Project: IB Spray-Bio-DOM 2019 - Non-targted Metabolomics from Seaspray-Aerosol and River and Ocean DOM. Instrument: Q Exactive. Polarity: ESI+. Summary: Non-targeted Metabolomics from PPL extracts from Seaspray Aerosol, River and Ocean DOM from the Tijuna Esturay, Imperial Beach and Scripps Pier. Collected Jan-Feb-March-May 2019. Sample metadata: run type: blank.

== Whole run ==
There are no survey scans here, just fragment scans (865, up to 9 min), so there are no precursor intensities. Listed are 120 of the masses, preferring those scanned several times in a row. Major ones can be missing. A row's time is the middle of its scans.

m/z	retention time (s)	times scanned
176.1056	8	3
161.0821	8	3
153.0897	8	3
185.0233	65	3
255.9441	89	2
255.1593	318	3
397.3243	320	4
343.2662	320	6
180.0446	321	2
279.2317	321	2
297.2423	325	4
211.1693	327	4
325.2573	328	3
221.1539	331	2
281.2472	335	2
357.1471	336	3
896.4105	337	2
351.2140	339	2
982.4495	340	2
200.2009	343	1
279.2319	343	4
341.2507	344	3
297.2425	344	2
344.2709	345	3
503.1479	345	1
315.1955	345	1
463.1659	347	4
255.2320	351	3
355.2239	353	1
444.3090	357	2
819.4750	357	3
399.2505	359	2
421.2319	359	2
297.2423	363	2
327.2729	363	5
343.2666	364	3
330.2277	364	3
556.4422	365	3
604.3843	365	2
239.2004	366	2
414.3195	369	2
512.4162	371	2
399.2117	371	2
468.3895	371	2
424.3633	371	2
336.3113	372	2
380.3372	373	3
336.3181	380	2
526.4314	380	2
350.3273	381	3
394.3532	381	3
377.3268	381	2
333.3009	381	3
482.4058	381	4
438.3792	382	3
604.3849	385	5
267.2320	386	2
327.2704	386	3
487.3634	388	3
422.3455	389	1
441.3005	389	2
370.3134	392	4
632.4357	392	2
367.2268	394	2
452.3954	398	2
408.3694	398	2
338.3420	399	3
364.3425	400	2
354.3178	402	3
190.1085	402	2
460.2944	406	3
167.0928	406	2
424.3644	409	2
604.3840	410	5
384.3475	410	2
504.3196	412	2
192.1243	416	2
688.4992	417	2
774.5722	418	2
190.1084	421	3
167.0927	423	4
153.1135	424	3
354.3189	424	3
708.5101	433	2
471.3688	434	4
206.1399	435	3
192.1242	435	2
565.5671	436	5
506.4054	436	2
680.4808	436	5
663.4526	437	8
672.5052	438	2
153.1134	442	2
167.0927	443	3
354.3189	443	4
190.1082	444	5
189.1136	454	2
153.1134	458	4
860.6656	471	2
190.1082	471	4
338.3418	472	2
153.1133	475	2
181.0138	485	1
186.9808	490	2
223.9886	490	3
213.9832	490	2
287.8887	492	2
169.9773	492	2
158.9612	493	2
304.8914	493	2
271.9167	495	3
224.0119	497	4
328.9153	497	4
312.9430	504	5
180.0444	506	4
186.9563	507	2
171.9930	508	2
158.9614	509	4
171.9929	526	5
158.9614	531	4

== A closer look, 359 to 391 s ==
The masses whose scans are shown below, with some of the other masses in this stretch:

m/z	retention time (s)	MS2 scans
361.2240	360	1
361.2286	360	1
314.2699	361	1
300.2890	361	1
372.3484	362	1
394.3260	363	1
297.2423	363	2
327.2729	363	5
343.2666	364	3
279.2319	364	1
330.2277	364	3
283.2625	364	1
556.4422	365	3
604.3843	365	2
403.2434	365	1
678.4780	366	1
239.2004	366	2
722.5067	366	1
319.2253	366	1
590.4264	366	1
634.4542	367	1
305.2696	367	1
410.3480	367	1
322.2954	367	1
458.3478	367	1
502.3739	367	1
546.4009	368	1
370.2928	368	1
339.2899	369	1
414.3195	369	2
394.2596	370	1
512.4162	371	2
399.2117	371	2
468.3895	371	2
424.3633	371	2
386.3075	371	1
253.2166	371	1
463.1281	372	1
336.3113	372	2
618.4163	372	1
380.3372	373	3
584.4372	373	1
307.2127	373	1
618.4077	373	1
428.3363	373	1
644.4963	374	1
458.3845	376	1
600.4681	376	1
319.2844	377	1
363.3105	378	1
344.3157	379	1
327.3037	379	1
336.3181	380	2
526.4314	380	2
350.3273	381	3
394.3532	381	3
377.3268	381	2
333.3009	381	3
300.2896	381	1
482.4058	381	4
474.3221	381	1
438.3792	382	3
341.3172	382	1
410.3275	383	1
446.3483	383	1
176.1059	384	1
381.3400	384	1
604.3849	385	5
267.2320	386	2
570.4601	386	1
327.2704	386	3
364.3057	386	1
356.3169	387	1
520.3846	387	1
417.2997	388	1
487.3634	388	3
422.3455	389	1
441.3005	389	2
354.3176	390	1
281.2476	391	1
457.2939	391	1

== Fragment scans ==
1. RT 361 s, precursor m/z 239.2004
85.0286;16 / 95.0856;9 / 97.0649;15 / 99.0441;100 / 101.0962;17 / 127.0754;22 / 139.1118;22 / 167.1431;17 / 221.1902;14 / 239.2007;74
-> Ion formula C15H27O2+; adduct and structure open. Confidence 1.00.

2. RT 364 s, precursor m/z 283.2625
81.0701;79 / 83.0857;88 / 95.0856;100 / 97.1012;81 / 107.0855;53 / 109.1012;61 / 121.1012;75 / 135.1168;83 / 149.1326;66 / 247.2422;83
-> Assigned ions: 95.0856 C7H11+, 83.0857 C6H11+. Ion formula C18H35O2+; adduct and structure open. Confidence 1.00.

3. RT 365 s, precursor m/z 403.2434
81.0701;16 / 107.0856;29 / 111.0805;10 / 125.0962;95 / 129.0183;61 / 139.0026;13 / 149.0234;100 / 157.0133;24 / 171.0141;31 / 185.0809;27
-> Small ions: 157.0133 C6H5O5+, 129.0183 C5H5O4+, 125.0962 C8H13O+, 107.0856 C8H11+, 81.0701 C6H9+.

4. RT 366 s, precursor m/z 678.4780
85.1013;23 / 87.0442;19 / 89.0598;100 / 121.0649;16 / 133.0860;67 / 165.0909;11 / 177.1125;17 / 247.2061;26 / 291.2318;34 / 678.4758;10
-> Fragment formulas: 133.0860 C6H13O3+, 89.0598 C4H9O2+. [M+NH4]+ of C35H64O11; a weak lead is CCCCCCCCCc1ccc(OCCOCCOCCOCCOCCOCCOCCOCCOCCOCCO)cc1 or something close to it. Confidence 0.52. Class: Phenol ethers.
Ranked candidates for C35H64O11 [M+NH4]+:
  CCCCCCCCCc1ccc(OCCOCCOCCOCCOCCOCCOCCOCCOCCOCCO)cc1 0.18
  CCCCCCC(C)(C)c1ccc(OCCOCCOCCOCCOCCOCCOCCOCCOCCOCCO)cc1 0.14
  CC(C)CC(C)CC(C)c1ccc(OCCOCCOCCOCCOCCOCCOCCOCCOCCOCCO)cc1 0.06
  not listed 0.62

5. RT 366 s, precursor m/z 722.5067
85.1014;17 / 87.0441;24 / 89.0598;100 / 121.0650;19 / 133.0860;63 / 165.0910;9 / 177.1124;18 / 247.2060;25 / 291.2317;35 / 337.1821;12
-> Fragments: 291.2317 C19H31O2+, 247.2060 C17H27O+, 133.0860 C6H13O3+, 89.0598 C4H9O2+. [M+NH4]+ of C37H68O12; a weak lead is CCCCCCCCCc1ccc(OCCOCCOCCOCCOCCOCCOCCOCCOCCOCCOCCO)cc1 or something close to it. Confidence 0.52.
Ranked candidates for C37H68O12 [M+NH4]+:
  CCCCCCCCCc1ccc(OCCOCCOCCOCCOCCOCCOCCOCCOCCOCCOCCO)cc1 0.34
  CCCCCCC(C)(C)c1ccc(OCCOCCOCCOCCOCCOCCOCCOCCOCCOCCOCCO)cc1 0.09
  CCC(C)CCC(CC)c1ccc(OCCOCCOCCOCCOCCOCCOCCOCCOCCOCCOCCO)cc1 0.04
  not listed 0.53

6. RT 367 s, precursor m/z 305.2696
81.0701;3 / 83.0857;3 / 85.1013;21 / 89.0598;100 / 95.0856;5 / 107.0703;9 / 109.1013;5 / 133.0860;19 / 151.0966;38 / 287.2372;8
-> Fragment formulas: 151.0966 C6H15O4+, 109.1013 C8H13+, 107.0703 C4H11O3+, 95.0856 C7H11+, 85.1013 C6H13+. [M+H]+ of C17H36O4; a weak lead is 2-[2-(2-undecoxyethoxy)ethoxy]ethanol, CCCCCCCCCCCOCCOCCOCCO or something close to it. Confidence 0.70.

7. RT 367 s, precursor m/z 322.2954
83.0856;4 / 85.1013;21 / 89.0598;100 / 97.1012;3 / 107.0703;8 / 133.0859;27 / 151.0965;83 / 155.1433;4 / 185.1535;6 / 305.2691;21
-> Elutes with scan 6, and the two masses fit one molecule, C17H36O4, as [M+H]+ there and [M+NH4]+ here. Neutral losses: NH3 to 305.2691. Assigned product ions: 305.2691 C17H37O4+, 151.0965 C6H15O4+, 85.1013 C6H13+. [M+NH4]+ of C17H36O4; a weak lead is 2-[2-(2-undecoxyethoxy)ethoxy]ethanol, CCCCCCCCCCCOCCOCCOCCO or something close to it. Confidence 0.69. Class: Organooxygen compounds.

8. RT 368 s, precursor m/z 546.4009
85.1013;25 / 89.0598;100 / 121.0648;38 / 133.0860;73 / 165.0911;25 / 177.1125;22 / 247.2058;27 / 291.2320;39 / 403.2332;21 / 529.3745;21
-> Neutral losses: NH3 to 529.3745. Assigned ions: 291.2320 C19H31O2+, 247.2058 C17H27O+, 165.0911 C10H13O2+, 121.0648 C8H9O+. [M+NH4]+ of C29H52O8; a weak lead is CCCCCCCCCc1ccc(OCCOCCOCCOCCOCCOCCOCCO)cc1 or something close to it. Confidence 0.52.
Ranked candidates for C29H52O8 [M+NH4]+:
  CCCCCCCCCc1ccc(OCCOCCOCCOCCOCCOCCOCCO)cc1 0.22
  CCCCCCC(C)(C)c1ccc(OCCOCCOCCOCCOCCOCCOCCO)cc1 0.18
  not listed 0.60

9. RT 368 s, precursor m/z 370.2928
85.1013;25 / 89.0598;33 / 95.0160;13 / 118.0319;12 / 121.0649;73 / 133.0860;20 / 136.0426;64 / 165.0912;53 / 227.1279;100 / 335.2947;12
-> Small ions: 133.0860 C6H13O3+, 121.0649 C8H9O+, 89.0598 C4H9O2+, 85.1013 C6H13+. Possible markers: 133.0860 (polyethylene glycol unit), 89.0598 (polyethylene glycol unit).

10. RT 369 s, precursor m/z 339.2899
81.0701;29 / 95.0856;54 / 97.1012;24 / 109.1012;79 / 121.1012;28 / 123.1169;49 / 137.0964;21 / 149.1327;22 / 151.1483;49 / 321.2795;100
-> Assigned ions: 321.2795 C21H37O2+, 109.1012 C8H13+, 95.0856 C7H11+. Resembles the [M+H]+ spectrum of FA 18:2 (m/z 281.2475); the precursor differs by +C3H6O. That gives C21H38O3 ([M+H]+). Treat the relationship as a lead only.

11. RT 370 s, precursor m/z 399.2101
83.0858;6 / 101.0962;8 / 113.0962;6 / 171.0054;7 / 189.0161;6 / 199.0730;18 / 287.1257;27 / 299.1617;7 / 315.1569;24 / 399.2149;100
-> Small ions: 113.0962 C7H13O+, 101.0962 C6H13O+, 83.0858 C6H11+. Ranked ion formulas (unconfirmed): C17H32N2NaO7+ 0.10.

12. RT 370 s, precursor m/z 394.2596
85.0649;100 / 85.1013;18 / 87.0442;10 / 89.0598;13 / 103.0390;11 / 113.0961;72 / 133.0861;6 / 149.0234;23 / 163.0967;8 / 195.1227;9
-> Fragment formulas: 113.0961 C7H13O+, 85.0649 C5H9O+. Tentative composition C22H36NO5+. Confidence 0.73.

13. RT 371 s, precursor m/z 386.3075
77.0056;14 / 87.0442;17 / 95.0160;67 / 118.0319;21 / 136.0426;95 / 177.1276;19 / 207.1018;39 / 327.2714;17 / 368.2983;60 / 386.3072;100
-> Neutral losses: H2O to 368.2983. Ranked ion formulas (unconfirmed): C22H44NO2S+ 0.77. The first would be C22H43NO2S as [M+H]+. Under C22H44NO2S+: assigned product ions: 368.2983 C22H42NOS+, 177.1276 C12H17O+, 136.0426 C4H10NO2S+, 118.0319 C4H8NOS+, 95.0160 C2H7O2S+, 87.0442 C4H7O2+.

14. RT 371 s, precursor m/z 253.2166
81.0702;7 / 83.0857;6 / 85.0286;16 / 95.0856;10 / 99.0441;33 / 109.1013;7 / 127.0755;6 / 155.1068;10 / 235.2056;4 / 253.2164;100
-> Fragment formulas: 155.1068 C9H15O2+, 109.1013 C8H13+, 99.0441 C5H7O2+, 95.0856 C7H11+, 85.0286 C4H5O2+, 81.0702 C6H9+. Ion formula C16H29O2+; adduct and structure open. Confidence 1.00.

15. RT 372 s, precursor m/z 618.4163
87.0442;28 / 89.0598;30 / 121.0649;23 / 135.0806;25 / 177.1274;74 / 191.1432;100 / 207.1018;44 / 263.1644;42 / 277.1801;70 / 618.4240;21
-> Small ions: 135.0806 C9H11O+, 121.0649 C8H9O+, 89.0598 C4H9O2+, 87.0442 C4H7O2+. Possible markers: 89.0598 (polyethylene glycol unit).

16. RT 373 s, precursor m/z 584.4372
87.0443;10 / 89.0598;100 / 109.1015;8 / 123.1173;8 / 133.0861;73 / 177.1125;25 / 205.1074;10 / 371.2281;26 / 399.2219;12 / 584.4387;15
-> Likely formula C29H58O10 ([M+NH4]+, ion C29H62NO10+). Confidence 0.94.
Ranked candidates for C29H58O10 [M+NH4]+:
  CCCCCCCCCCCCC(=O)OCCOCCOCCOCCOCCOCCOCCOCCO (in silico) 0.11
  not listed 0.89

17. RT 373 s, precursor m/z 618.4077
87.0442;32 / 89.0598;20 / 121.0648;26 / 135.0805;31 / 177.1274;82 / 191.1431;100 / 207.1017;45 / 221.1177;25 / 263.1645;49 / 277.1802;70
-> Small ions: 135.0805 C9H11O+, 121.0648 C8H9O+, 89.0598 C4H9O2+, 87.0442 C4H7O2+. Possible markers: 89.0598 (polyethylene glycol unit).

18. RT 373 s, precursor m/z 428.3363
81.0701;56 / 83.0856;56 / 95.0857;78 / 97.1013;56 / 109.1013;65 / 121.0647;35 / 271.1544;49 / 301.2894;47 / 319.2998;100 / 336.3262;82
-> Peaks explained: 336.3262 C22H42NO+, 319.2998 C22H39O+, 95.0857 C7H11+. Ion formula C24H46NO5+; adduct and structure open. Confidence 0.96.

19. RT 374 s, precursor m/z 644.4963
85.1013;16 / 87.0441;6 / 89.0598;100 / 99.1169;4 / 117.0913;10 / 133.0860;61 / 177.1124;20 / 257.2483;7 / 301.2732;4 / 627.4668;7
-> [M+NH4]+ of C32H66O11; a weak lead is CCCCCCCCCCCCOCCOCCOCCOCCOCCOCCOCCOCCOCCOCCO or something close to it. Confidence 0.67.

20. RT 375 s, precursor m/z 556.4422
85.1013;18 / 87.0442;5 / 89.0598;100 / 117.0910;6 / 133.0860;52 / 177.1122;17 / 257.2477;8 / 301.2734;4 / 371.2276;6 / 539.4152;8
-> Peaks explained: 133.0860 C6H13O3+, 89.0598 C4H9O2+. [M+NH4]+ of C28H58O9; a weak lead is Octaethylene glycol monododecyl ether, CCCCCCCCCCCCOCCOCCOCCOCCOCCOCCOCCOCCO or something close to it. Confidence 0.58. Class: Organooxygen compounds.

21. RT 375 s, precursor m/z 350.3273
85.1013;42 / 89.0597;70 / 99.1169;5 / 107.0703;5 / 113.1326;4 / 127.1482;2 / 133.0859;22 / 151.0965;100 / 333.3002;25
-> Neutral losses: NH3 to 333.3002. Fragment formulas: 151.0965 C6H15O4+, 85.1013 C6H13+. [M+NH4]+ of C19H40O4; a weak lead is 2-[2-(2-tridecoxyethoxy)ethoxy]ethanol, CCCCCCCCCCCCCOCCOCCOCCO or something close to it. Confidence 0.57. Class: Organooxygen compounds.

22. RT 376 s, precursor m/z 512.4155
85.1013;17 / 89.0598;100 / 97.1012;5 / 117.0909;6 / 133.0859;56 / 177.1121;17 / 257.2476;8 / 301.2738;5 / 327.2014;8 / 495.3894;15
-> Neutral losses: NH3 to 495.3894. Assigned ions: 133.0859 C6H13O3+, 89.0598 C4H9O2+. Likely Dodecylheptaglycol, CCCCCCCCCCCCOCCOCCOCCOCCOCCOCCOCCO or a close isomer (C26H54O8, [M+NH4]+). Confidence 0.70.

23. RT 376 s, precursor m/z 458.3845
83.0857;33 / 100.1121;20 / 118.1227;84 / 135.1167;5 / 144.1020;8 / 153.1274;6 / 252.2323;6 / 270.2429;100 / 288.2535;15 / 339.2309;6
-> Fragments: 270.2429 C16H32NO2+, 118.1227 C6H16NO+, 100.1121 C6H14N+, 83.0857 C6H11+. Ion formula C26H52NO5+; adduct and structure open. Confidence 1.00.

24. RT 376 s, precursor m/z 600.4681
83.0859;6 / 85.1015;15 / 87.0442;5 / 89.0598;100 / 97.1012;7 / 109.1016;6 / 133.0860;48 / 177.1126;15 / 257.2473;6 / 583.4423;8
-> Peaks explained: 133.0860 C6H13O3+, 89.0598 C4H9O2+, 85.1015 C6H13+. [M+NH4]+ of C30H62O10. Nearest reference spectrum Polidocanol, CCCCCCCCCCCCOCCOCCOCCOCCOCCOCCOCCOCCOCCO; the fit is partial, so an isomer is as likely. Branching and double-bond position are not determined by this spectrum.

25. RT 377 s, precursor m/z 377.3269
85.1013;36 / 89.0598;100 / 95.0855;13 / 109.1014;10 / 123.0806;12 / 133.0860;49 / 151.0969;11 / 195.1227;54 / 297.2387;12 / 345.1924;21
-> Assigned ions: 195.1227 C8H19O5+, 85.1013 C6H13+. [M+H]+ of C21H44O5; a weak lead is 2-[2-[2-(2-tridecoxyethoxy)ethoxy]ethoxy]ethanol, CCCCCCCCCCCCCOCCOCCOCCOCCO or something close to it. Confidence 0.59.

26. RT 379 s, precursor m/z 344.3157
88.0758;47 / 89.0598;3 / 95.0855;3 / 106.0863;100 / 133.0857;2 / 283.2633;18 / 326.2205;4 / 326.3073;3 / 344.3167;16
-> Fragment formulas: 283.2633 C18H35O2+, 106.0863 C4H12NO2+, 88.0758 C4H10NO+. Likely N,N-bis(2-hydroxyethyl)hexadecanamide, CCCCCCCCCCCCCCCC(=O)N(CCO)CCO or a close isomer (C20H41NO3, [M+H]+). Confidence 0.78. Class: Fatty Acyls.

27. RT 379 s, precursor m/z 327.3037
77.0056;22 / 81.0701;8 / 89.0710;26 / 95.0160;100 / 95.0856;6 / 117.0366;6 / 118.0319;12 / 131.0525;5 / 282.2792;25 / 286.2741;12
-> Small ions: 95.0856 C7H11+, 89.0710 C3H9N2O+, 81.0701 C6H9+.

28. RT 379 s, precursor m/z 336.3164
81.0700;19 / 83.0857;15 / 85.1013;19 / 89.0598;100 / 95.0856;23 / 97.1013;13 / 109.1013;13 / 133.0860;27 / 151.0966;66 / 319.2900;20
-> Neutral losses: NH3 to 319.2900. Small ions: 133.0860 C6H13O3+, 95.0856 C7H11+, 89.0598 C4H9O2+, 85.1013 C6H13+, 81.0700 C6H9+. Possible markers: 133.0860 (polyethylene glycol unit), 89.0598 (polyethylene glycol unit).

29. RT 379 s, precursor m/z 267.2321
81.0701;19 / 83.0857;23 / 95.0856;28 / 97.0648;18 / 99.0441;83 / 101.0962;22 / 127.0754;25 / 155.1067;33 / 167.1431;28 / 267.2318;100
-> Fragments: 167.1431 C11H19O+, 155.1067 C9H15O2+, 127.0754 C7H11O2+, 99.0441 C5H7O2+, 95.0856 C7H11+, 83.0857 C6H11+. Ion formula C17H31O2+; adduct and structure open. Confidence 1.00.

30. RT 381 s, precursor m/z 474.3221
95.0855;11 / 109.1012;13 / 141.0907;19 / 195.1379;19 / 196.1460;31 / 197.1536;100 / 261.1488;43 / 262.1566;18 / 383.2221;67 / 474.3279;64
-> Ranked ion formulas (unconfirmed): C28H44NO5+ 0.58. Under C28H44NO5+: fragment formulas: 261.1488 C16H21O3+, 197.1536 C12H21O2+, 195.1379 C12H19O2+, 141.0907 C8H13O2+, 109.1012 C8H13+, 95.0855 C7H11+.

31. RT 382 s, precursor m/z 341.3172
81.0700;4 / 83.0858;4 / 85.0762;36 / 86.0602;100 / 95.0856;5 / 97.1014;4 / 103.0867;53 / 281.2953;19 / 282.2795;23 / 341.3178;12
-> Peaks explained: 103.0867 C4H11N2O+, 86.0602 C4H8NO+. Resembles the [M+H]+ spectrum of Ornithine-C16:0 (CCCCCCCCCCCCCCCC(=O)NC(CCCN)C(=O)O, m/z 371.3268); the precursor differs by -CH2O. Ion C20H41N2O2+, neutral C20H40N2O2. Treat the relationship as a lead only.

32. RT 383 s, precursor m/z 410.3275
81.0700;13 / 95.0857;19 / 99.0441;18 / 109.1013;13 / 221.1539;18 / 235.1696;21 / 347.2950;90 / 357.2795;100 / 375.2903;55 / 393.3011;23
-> Fragment formulas: 357.2795 C24H37O2+, 347.2950 C23H39O2+. Likely formula C24H40O4 ([M+NH4]+, ion C24H44NO4+). Confidence 0.97.

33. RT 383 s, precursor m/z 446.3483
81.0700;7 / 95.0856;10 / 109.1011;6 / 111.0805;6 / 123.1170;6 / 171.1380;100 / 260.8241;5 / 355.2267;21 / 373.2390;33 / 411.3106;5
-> Small ions: 171.1380 C10H19O2+, 111.0805 C7H11O+, 109.1011 C8H13+, 95.0856 C7H11+, 81.0700 C6H9+.

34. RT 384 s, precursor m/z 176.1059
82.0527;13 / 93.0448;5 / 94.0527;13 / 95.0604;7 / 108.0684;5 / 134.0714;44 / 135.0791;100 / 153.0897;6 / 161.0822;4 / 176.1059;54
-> Small ions: 134.0714 C7H8N3+.

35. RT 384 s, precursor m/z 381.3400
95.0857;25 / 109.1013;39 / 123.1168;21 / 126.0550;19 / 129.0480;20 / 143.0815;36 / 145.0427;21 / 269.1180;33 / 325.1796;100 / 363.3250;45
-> Small ions: 143.0815 C6H11N2O2+, 126.0550 C6H8NO2+, 123.1168 C9H15+, 109.1013 C8H13+, 95.0857 C7H11+.

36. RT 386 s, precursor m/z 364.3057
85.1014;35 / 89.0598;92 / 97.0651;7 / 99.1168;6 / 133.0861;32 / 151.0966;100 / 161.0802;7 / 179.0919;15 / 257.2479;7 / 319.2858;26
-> Fragment formulas: 257.2479 C16H33O2+, 179.0919 C7H15O5+, 161.0802 C7H13O4+, 151.0966 C6H15O4+, 97.0651 C6H9O+, 85.1014 C6H13+. [M+NH4]+ of C19H38O5; a weak lead is 2-[2-(2-dodecoxyethoxy)ethoxy]ethyl formate, CCCCCCCCCCCCOCCOCCOCCOC=O or something close to it. Confidence 0.59.

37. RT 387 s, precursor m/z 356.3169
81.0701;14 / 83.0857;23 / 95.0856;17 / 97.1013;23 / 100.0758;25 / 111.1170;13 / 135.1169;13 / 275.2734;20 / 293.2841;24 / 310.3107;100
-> Peaks explained: 310.3107 C20H40NO+, 293.2841 C20H37O+, 275.2734 C20H35+, 100.0758 C5H10NO+, 97.1013 C7H13+, 83.0857 C6H11+. Likely formula C21H41NO3 ([M+H]+, ion C21H42NO3+). Confidence 0.90.

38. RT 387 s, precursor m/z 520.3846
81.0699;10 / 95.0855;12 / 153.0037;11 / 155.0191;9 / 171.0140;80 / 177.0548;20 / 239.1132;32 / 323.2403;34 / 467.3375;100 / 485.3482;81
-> Neutral losses: H2O + NH3 to 485.3482. Small ions: 95.0855 C7H11+, 81.0699 C6H9+.

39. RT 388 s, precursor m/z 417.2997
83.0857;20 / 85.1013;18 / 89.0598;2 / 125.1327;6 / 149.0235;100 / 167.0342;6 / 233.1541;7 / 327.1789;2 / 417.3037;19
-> Tentative composition C26H41O4+. Confidence 0.78.

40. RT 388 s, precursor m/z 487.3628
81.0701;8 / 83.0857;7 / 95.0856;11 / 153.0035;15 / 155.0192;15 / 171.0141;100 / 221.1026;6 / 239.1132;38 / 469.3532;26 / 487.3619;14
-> Neutral losses: H2O to 469.3532. Small ions: 95.0856 C7H11+, 83.0857 C6H11+, 81.0701 C6H9+.

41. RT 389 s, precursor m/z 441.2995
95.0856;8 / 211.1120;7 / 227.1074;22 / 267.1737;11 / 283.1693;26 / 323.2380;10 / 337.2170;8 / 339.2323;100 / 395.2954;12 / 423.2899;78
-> Assigned ions: 423.2899 C28H39O3+, 395.2954 C27H39O2+, 339.2323 C23H31O2+, 283.1693 C19H23O2+, 267.1737 C19H23O+, 227.1074 C15H15O2+. Ion formula C28H41O4+; adduct and structure open. Confidence 0.94.

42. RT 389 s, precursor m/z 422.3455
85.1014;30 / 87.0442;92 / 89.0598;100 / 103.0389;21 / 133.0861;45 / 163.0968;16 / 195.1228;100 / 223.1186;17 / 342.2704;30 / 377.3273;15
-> Fragment formulas: 223.1186 C9H19O6+, 195.1228 C8H19O5+, 163.0968 C7H15O4+, 103.0389 C4H7O3+, 87.0442 C4H7O2+, 85.1014 C6H13+. Likely formula C22H44O6 ([M+NH4]+, ion C22H48NO6+). Confidence 0.87.
Ranked candidates for C22H44O6 [M+NH4]+:
  CCCCCCCCCCCCCOCCOCCOCCOCCOC=O (in silico) 0.12
  not listed 0.88

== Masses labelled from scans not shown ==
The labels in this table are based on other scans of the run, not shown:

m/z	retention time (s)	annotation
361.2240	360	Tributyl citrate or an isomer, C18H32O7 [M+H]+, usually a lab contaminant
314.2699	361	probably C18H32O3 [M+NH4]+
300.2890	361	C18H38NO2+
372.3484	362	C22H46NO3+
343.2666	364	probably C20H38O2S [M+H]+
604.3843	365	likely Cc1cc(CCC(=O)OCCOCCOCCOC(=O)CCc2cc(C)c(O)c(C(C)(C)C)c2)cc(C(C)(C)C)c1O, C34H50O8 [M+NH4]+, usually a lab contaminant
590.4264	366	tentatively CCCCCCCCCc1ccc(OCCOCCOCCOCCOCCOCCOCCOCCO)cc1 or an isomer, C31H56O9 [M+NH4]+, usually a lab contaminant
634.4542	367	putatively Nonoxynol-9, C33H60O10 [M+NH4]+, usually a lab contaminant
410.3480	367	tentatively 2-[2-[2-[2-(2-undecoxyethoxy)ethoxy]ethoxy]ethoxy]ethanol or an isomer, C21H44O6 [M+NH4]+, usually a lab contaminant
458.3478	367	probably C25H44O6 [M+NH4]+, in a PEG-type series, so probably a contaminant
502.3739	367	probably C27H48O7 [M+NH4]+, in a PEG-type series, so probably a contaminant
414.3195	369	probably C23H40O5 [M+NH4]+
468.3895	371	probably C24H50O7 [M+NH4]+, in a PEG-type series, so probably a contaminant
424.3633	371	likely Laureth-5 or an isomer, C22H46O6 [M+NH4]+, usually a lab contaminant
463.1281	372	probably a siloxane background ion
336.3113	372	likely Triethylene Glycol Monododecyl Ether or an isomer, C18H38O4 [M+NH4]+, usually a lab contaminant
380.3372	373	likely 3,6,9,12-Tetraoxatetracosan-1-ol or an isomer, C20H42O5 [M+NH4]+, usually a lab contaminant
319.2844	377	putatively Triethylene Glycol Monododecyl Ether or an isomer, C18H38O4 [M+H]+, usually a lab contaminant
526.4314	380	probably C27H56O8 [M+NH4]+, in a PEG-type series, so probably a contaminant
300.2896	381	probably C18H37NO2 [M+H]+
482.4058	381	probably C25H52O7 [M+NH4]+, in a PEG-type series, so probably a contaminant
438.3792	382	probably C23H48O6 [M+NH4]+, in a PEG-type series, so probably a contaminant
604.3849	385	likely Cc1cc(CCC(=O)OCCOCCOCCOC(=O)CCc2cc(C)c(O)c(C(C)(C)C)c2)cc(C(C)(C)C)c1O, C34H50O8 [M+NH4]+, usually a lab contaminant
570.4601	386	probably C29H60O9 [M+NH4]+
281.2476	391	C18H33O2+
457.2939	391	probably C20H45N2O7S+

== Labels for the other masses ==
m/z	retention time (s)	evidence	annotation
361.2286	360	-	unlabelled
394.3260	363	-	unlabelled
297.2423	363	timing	probably [M+H]+ of the molecule that gives 314.2699 (C18H32O3)
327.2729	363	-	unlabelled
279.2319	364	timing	probably [M+H-H2O]+ of the molecule that gives 314.2699 (C18H32O3)
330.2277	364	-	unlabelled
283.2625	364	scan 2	C18H35O2+
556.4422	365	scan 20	tentatively Octaethylene glycol monododecyl ether or an isomer, C28H58O9 [M+NH4]+, usually a lab contaminant
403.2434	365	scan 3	unlabelled
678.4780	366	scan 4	tentatively CCCCCCCCCc1ccc(OCCOCCOCCOCCOCCOCCOCCOCCOCCOCCO)cc1 or an isomer, C35H64O11 [M+NH4]+, usually a lab contaminant
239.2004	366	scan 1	C15H27O2+
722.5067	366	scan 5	tentatively CCCCCCCCCc1ccc(OCCOCCOCCOCCOCCOCCOCCOCCOCCOCCOCCO)cc1 or an isomer, C37H68O12 [M+NH4]+, usually a lab contaminant
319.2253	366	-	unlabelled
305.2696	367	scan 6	tentatively 2-[2-(2-undecoxyethoxy)ethoxy]ethanol or an isomer, C17H36O4 [M+H]+, usually a lab contaminant
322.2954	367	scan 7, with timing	probably [M+NH4]+ of the molecule that gives 305.2696 (tentatively 2-[2-(2-undecoxyethoxy)ethoxy]ethanol or an isomer), usually a lab contaminant
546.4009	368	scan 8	tentatively CCCCCCCCCc1ccc(OCCOCCOCCOCCOCCOCCOCCO)cc1 or an isomer, C29H52O8 [M+NH4]+, usually a lab contaminant
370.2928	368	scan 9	unlabelled
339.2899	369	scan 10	probably C21H38O3 [M+H]+
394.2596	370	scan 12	tentatively C22H36NO5+
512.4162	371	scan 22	likely Dodecylheptaglycol or an isomer, C26H54O8 [M+NH4]+, usually a lab contaminant
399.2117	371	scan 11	unlabelled
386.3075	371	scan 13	unlabelled
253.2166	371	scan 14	C16H29O2+
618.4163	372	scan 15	unlabelled
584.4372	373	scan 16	probably C29H58O10 [M+NH4]+
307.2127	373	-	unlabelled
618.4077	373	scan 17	unlabelled
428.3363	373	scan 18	C24H46NO5+
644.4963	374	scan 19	tentatively CCCCCCCCCCCCOCCOCCOCCOCCOCCOCCOCCOCCOCCOCCO or an isomer, C32H66O11 [M+NH4]+, usually a lab contaminant
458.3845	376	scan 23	C26H52NO5+
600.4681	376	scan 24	tentatively Polidocanol or an isomer, C30H62O10 [M+NH4]+, usually a lab contaminant
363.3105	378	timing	probably [M+H]+ of the molecule that gives 380.3372 (likely 3,6,9,12-Tetraoxatetracosan-1-ol or an isomer), usually a lab contaminant
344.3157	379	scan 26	likely N,N-bis(2-hydroxyethyl)hexadecanamide or an isomer, C20H41NO3 [M+H]+, usually a lab contaminant
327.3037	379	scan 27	unlabelled
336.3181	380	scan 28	unlabelled
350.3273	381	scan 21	tentatively 2-[2-(2-tridecoxyethoxy)ethoxy]ethanol or an isomer, C19H40O4 [M+NH4]+, usually a lab contaminant
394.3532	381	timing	probably [M+NH4]+ of the molecule that gives 377.3268 (C21H44O5), usually a lab contaminant
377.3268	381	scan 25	tentatively 2-[2-[2-(2-tridecoxyethoxy)ethoxy]ethoxy]ethanol or an isomer, C21H44O5 [M+H]+, usually a lab contaminant
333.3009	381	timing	probably [M+H]+ of the molecule that gives 350.3273 (tentatively 2-[2-(2-tridecoxyethoxy)ethoxy]ethanol or an isomer), usually a lab contaminant
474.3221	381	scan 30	unlabelled
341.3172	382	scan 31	probably C20H40N2O2 [M+H]+
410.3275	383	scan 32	probably C24H40O4 [M+NH4]+
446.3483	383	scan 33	unlabelled
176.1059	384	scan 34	unlabelled
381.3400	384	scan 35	unlabelled
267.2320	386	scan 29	C17H31O2+
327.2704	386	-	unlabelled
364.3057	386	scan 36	tentatively 2-[2-(2-dodecoxyethoxy)ethoxy]ethyl formate or an isomer, C19H38O5 [M+NH4]+, usually a lab contaminant
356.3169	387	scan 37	probably C21H41NO3 [M+H]+
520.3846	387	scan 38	unlabelled
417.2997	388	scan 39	tentatively C26H41O4+
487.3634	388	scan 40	unlabelled
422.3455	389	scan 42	probably C22H44O6 [M+NH4]+
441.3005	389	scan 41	C28H41O4+
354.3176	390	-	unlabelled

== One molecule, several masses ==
- At 361 s, 3 masses probably come from one molecule, C18H32O3: 314.2699 [M+NH4]+, 297.2423 [M+H]+ and 279.2319 [M+H-H2O]+.
- At 367 s, 2 masses probably come from one molecule, tentatively 2-[2-(2-undecoxyethoxy)ethoxy]ethanol or an isomer (C17H36O4), usually a lab contaminant: 305.2696 [M+H]+ and 322.2954 [M+NH4]+.
- At 373 s, 2 masses probably come from one molecule, likely 3,6,9,12-Tetraoxatetracosan-1-ol or an isomer (C20H42O5), usually a lab contaminant: 380.3372 [M+NH4]+ and 363.3105 [M+H]+.
- At 381 s, 2 masses probably come from one molecule, tentatively 2-[2-(2-tridecoxyethoxy)ethoxy]ethanol or an isomer (C19H40O4), usually a lab contaminant: 350.3273 [M+NH4]+ and 333.3009 [M+H]+.
- At 381 s, 2 masses probably come from one molecule, tentatively 2-[2-[2-(2-tridecoxyethoxy)ethoxy]ethoxy]ethanol or an isomer (C21H44O5), usually a lab contaminant: 377.3268 [M+H]+ and 394.3532 [M+NH4]+.